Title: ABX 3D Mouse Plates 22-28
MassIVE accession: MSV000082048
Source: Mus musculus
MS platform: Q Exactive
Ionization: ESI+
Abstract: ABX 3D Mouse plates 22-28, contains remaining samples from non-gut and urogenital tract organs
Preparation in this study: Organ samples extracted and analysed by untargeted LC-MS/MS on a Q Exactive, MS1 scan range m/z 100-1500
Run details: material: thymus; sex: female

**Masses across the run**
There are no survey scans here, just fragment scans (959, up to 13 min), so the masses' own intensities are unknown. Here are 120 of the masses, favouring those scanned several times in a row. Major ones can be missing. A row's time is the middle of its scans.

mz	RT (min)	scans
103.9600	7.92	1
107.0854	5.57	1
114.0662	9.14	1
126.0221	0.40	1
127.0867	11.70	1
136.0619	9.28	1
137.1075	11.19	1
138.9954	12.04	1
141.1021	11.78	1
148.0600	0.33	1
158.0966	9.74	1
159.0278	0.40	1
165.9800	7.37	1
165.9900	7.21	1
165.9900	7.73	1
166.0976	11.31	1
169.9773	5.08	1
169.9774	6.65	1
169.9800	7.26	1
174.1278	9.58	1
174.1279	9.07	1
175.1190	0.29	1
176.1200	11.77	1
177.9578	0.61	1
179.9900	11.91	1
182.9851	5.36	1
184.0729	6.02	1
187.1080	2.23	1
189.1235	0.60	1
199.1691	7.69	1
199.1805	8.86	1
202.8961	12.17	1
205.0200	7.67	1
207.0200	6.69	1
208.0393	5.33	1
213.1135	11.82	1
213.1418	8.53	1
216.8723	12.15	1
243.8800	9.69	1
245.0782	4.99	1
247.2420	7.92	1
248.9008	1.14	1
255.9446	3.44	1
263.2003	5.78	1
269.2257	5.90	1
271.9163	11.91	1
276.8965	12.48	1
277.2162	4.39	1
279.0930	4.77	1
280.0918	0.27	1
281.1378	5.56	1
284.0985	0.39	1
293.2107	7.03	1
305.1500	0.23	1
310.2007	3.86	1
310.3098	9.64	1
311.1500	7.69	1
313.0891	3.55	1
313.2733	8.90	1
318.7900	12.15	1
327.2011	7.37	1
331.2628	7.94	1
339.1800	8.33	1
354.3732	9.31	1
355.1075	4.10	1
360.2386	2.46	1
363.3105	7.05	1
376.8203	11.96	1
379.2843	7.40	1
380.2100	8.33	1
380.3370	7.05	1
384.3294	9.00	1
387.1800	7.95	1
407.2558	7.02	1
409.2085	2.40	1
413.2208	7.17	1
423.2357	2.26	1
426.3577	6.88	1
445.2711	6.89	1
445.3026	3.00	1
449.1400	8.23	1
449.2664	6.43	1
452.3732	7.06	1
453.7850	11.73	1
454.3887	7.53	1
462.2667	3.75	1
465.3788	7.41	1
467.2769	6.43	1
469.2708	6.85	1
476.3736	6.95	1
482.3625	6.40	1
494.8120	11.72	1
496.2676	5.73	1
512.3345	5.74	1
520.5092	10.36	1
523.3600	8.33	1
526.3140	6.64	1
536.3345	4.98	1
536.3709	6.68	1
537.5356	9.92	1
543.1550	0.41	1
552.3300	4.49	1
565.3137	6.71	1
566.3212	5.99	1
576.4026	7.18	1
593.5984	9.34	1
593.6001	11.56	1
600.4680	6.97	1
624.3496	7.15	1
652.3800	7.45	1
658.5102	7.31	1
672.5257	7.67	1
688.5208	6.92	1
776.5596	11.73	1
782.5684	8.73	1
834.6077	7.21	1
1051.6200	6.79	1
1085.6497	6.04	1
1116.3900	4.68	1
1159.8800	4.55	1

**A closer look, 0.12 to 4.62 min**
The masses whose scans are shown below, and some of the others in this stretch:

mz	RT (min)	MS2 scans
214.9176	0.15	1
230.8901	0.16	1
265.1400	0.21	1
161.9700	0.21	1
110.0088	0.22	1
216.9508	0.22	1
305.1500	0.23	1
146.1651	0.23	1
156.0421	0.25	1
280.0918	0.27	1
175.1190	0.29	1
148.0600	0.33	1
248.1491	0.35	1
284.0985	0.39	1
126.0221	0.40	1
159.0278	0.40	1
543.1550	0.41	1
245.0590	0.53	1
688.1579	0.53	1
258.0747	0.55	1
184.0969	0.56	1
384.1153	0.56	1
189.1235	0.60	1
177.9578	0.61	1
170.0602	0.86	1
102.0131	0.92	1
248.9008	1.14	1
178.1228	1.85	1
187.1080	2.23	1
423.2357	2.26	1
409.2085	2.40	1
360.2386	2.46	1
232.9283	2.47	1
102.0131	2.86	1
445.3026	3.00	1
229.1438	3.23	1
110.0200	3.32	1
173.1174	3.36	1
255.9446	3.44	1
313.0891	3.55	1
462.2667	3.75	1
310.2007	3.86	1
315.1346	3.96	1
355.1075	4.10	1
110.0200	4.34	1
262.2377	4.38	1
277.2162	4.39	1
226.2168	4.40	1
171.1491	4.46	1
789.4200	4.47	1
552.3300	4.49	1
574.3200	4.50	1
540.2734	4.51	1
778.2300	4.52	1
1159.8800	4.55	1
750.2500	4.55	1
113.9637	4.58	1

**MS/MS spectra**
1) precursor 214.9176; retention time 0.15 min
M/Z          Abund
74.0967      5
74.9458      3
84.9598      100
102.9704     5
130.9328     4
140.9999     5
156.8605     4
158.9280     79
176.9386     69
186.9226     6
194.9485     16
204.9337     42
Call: Reads as inorganic or metal-containing ion. (p = 0.80)

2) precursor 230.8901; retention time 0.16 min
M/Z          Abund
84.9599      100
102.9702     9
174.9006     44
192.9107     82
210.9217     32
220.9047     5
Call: Reads as inorganic or metal-containing ion. (p = 0.80)

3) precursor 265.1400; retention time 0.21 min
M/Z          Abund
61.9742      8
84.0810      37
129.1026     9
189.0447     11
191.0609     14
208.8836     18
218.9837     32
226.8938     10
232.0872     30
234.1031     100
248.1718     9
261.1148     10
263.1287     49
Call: Low-mass fragments fit 129.1026 C6H13N2O+, 84.0810 C5H10N+.

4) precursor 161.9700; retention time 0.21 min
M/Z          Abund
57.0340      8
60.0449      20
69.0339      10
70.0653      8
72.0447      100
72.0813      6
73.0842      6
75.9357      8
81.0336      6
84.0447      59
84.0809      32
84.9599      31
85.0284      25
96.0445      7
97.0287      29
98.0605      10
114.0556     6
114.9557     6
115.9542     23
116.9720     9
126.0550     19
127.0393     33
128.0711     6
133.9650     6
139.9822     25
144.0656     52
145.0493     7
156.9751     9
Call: Reads as inorganic or metal-containing ion. A better scan would help confirm this. (p = 0.78)

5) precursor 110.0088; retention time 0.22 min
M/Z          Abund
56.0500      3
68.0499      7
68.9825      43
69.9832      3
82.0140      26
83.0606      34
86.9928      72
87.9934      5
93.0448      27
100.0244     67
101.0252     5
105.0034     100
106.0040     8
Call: Likely magnesium adduct ion: MgC3H4NO2+. (p = 0.96)

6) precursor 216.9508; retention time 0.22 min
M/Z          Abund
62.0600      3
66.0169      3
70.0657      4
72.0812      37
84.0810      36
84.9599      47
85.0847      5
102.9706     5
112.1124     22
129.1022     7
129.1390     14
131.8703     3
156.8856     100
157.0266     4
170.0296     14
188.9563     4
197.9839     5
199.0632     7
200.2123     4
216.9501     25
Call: Reads as inorganic or metal-containing ion. A better scan would help confirm this. (p = 0.78)

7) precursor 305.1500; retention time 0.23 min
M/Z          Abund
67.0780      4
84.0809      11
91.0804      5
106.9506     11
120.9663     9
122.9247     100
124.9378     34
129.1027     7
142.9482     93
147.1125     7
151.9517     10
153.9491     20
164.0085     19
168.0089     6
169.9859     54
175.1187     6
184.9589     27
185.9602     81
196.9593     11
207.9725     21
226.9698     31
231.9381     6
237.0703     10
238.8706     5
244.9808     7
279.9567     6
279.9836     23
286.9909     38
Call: Low-mass fragments fit 147.1125 C6H15N2O2+, 129.1027 C6H13N2O+, 84.0809 C5H10N+.

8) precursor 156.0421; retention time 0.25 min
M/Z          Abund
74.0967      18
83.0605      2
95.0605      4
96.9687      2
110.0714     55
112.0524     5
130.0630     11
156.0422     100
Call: Reads as inorganic or metal-containing ion. A better scan would help confirm this. (p = 0.78)

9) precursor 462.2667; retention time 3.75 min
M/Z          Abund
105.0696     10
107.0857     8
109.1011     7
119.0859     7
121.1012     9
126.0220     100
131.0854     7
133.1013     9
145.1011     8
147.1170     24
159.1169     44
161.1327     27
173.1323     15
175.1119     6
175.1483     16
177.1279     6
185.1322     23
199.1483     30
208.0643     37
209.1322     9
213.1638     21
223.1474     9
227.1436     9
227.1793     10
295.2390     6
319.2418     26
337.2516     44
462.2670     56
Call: Best ion formula, uncertain: C26H40NO4S+. (p = 0.64).
Assigned peaks: 105.0696 C8H9+ | 107.0857 C8H11+ | 109.1011 C8H13+ | 119.0859 C9H11+ | 121.1012 C9H13+ | 126.0220 C2H8NO3S+ | 131.0854 C10H11+ | 133.1013 C10H13+ | 145.1011 C11H13+ | 147.1170 C11H15+ | 159.1169 C12H15+ | 161.1327 C12H17+ | 173.1323 C13H17+ | 175.1119 C12H15O+ | 175.1483 C13H19+ | 177.1279 C12H17O+ | 185.1322 C14H17+ | 199.1483 C15H19+ | 208.0643 C7H14NO4S+ | 209.1322 C16H17+ | 213.1638 C16H21+ | 223.1474 C17H19+ | 227.1436 C16H19O+ | 227.1793 C17H23+ | 319.2418 C24H31+ | 462.2670 C26H40NO4S+ (precursor)

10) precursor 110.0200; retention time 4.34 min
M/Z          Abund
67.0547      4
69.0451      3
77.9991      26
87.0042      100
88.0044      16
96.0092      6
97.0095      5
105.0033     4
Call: Reads as inorganic or metal-containing ion. A better scan would help confirm this. (p = 0.89)

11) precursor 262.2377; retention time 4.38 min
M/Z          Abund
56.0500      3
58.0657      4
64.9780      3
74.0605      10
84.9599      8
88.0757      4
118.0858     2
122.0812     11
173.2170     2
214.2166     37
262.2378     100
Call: Tentatively N,N-bis(2-hydroxyethyl)decan-1-amine oxide, CCCCCCCCCC[N+]([O-])(CCO)CCO or a related isomer (C14H31NO3, [M+H]+). (p = 0.63).
Assigned peaks: 56.0500 C3H6N+ | 58.0657 C3H8N+ | 74.0605 C3H8NO+ | 88.0757 C4H10NO+ | 118.0858 C5H12NO2+ | 122.0812 C4H12NO3+ | 214.2166 C13H28NO+ (loss of CH4O2) | 262.2378 C14H32NO3+ (precursor)

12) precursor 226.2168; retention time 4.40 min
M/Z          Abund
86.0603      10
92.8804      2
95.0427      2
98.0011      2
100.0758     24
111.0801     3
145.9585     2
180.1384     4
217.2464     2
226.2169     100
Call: Ion C14H28NO+, likely [M+H]+ of C14H27NO; structure open. (p = 0.74).
Assigned peaks: 86.0603 C4H8NO+ | 100.0758 C5H10NO+ | 111.0801 C7H11O+ | 226.2169 C14H28NO+ (precursor)

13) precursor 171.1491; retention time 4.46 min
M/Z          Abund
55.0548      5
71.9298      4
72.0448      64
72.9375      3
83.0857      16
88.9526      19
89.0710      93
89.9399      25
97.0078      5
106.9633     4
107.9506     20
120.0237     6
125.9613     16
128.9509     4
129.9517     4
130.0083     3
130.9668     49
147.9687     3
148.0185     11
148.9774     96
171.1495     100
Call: Best ion formula, uncertain: C9H19N2O+.

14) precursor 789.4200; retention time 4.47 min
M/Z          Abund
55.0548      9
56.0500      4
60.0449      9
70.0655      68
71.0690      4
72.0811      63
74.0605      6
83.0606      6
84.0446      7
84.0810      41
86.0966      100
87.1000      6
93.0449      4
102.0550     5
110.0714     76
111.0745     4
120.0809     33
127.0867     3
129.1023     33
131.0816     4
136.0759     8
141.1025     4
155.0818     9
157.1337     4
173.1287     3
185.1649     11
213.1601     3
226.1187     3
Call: Low-mass fragments fit 155.0818 C7H11N2O2+, 136.0759 C8H10NO+, 129.1023 C6H13N2O+, 120.0809 C8H10N+, 110.0714 C5H8N3+, 102.0550 C4H8NO2+, 86.0966 C5H12N+, 84.0810 C5H10N+, 84.0446 C4H6NO+, 83.0606 C4H7N2+, 74.0605 C3H8NO+, 72.0811 C4H10N+, 70.0655 C4H8N+, 60.0449 C2H6NO+, 55.0548 C4H7+.

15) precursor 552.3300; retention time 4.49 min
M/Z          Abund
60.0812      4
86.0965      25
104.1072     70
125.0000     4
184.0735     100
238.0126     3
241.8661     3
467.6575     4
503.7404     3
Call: A weak lead: LPC 18:2;O2, C26H50NO9P, [M+H]+. (p = 0.91).
Assigned peaks: 86.0965 C5H12N+ | 104.1072 C5H14NO+ | 125.0000 C2H6O4P+ | 184.0735 C5H15NO4P+

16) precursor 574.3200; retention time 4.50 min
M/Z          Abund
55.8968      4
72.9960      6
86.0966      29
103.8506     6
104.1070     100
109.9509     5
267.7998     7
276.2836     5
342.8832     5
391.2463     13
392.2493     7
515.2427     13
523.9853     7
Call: Candidate ion formulas, none certain: C32H48NO6S+ 0.09. Low-mass fragments fit 104.1070 C5H14NO+, 86.0966 C5H12N+.

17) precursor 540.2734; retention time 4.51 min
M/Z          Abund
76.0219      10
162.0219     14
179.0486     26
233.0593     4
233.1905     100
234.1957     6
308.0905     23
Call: Ion C26H42N3O7S+, likely [M+H]+ of C26H41N3O7S; structure open. (p = 0.70). Class: Carboxylic acids and derivatives.
Assigned peaks: 76.0219 C2H6NS+ | 162.0219 C5H8NO3S+ | 233.1905 C16H25O+ | 308.0905 C10H18N3O6S+

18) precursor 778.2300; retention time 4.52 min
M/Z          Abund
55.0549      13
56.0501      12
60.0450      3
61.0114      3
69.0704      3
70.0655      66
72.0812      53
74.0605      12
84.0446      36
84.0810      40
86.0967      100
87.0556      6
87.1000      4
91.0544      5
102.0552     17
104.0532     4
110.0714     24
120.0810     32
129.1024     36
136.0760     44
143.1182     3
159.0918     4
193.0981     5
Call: Low-mass fragments fit 136.0760 C8H10NO+, 129.1024 C6H13N2O+, 120.0810 C8H10N+, 110.0714 C5H8N3+, 102.0552 C4H8NO2+, 91.0544 C7H7+, 87.0556 C3H7N2O+, 86.0967 C5H12N+, 84.0810 C5H10N+, 84.0446 C4H6NO+, 74.0605 C3H8NO+, 72.0812 C4H10N+, 70.0655 C4H8N+.

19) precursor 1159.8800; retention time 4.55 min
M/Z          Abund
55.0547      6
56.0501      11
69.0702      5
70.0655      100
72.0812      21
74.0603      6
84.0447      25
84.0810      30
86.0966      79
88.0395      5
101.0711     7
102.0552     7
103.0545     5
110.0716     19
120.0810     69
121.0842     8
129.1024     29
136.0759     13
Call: Low-mass fragments fit 136.0759 C8H10NO+, 129.1024 C6H13N2O+, 120.0810 C8H10N+, 110.0716 C5H8N3+, 103.0545 C8H7+, 102.0552 C4H8NO2+, 101.0711 C4H9N2O+, 88.0395 C3H6NO2+, 86.0966 C5H12N+, 84.0810 C5H10N+, 84.0447 C4H6NO+, 74.0603 C3H8NO+, 72.0812 C4H10N+, 70.0655 C4H8N+, 69.0702 C5H9+, 55.0547 C4H7+.

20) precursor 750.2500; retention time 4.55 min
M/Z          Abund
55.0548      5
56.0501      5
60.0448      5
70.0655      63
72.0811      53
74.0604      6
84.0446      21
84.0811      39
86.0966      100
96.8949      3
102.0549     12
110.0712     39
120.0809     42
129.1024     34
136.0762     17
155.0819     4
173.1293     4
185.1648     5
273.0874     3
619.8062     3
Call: Candidate ion formulas, none certain: C37H40N3O14+ 0.14. Low-mass fragments fit 136.0762 C8H10NO+, 129.1024 C6H13N2O+, 120.0809 C8H10N+, 110.0712 C5H8N3+, 102.0549 C4H8NO2+, 86.0966 C5H12N+, 84.0811 C5H10N+, 84.0446 C4H6NO+, 74.0604 C3H8NO+, 72.0811 C4H10N+, 70.0655 C4H8N+, 56.0501 C3H6N+, 55.0548 C4H7+.

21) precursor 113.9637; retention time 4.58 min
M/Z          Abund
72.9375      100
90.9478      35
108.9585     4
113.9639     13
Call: Reads as inorganic or metal-containing ion. (p = 0.80)

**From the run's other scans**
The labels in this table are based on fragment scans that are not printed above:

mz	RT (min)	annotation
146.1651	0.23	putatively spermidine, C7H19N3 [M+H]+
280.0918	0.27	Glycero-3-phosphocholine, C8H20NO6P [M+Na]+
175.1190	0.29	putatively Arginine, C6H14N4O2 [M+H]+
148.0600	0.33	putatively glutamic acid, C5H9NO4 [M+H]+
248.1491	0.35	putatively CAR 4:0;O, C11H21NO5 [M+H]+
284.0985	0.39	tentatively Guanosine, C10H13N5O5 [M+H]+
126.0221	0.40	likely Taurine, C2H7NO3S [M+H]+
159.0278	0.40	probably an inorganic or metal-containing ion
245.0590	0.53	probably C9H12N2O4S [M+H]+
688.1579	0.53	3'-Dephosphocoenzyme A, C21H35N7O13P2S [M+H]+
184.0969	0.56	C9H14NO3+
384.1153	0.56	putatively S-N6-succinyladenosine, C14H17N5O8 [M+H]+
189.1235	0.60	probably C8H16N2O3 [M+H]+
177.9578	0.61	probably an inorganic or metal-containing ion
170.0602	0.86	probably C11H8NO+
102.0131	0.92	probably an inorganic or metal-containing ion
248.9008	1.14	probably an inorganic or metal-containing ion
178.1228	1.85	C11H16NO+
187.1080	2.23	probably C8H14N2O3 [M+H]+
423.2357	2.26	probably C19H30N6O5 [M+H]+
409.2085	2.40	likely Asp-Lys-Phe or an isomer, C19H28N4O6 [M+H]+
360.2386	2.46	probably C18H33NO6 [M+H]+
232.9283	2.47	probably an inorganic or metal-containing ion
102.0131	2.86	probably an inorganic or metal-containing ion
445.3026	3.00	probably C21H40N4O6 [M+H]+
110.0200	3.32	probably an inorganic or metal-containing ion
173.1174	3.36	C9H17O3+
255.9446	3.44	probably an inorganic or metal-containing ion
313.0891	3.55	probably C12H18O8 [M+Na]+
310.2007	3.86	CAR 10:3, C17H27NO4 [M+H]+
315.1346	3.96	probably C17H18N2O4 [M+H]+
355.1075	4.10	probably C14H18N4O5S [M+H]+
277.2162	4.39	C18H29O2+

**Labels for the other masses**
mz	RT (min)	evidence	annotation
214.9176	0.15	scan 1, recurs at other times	probably an inorganic or metal-containing ion (perhaps background, or a peak's tail)
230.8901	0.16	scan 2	probably an inorganic or metal-containing ion
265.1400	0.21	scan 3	unlabelled
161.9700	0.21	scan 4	probably an inorganic or metal-containing ion
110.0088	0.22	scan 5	probably a magnesium adduct ion
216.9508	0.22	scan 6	probably an inorganic or metal-containing ion
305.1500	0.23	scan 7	unlabelled
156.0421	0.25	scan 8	probably an inorganic or metal-containing ion
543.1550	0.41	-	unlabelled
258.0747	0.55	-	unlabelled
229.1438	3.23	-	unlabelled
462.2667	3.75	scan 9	tentatively C26H40NO4S+
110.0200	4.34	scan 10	probably an inorganic or metal-containing ion
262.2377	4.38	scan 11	tentatively N,N-bis(2-hydroxyethyl)decan-1-amine oxide or an isomer, C14H31NO3 [M+H]+, usually a lab contaminant
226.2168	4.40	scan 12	probably C14H27NO [M+H]+
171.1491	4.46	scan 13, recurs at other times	tentatively C9H19N2O+ (perhaps background, or a peak's tail)
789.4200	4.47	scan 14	unlabelled
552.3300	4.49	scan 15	tentatively LPC 18:2;O2, C26H50NO9P [M+H]+
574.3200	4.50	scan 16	unlabelled
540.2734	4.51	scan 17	probably C26H41N3O7S [M+H]+
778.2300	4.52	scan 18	unlabelled
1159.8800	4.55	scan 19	unlabelled
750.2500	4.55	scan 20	unlabelled
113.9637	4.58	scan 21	probably an inorganic or metal-containing ion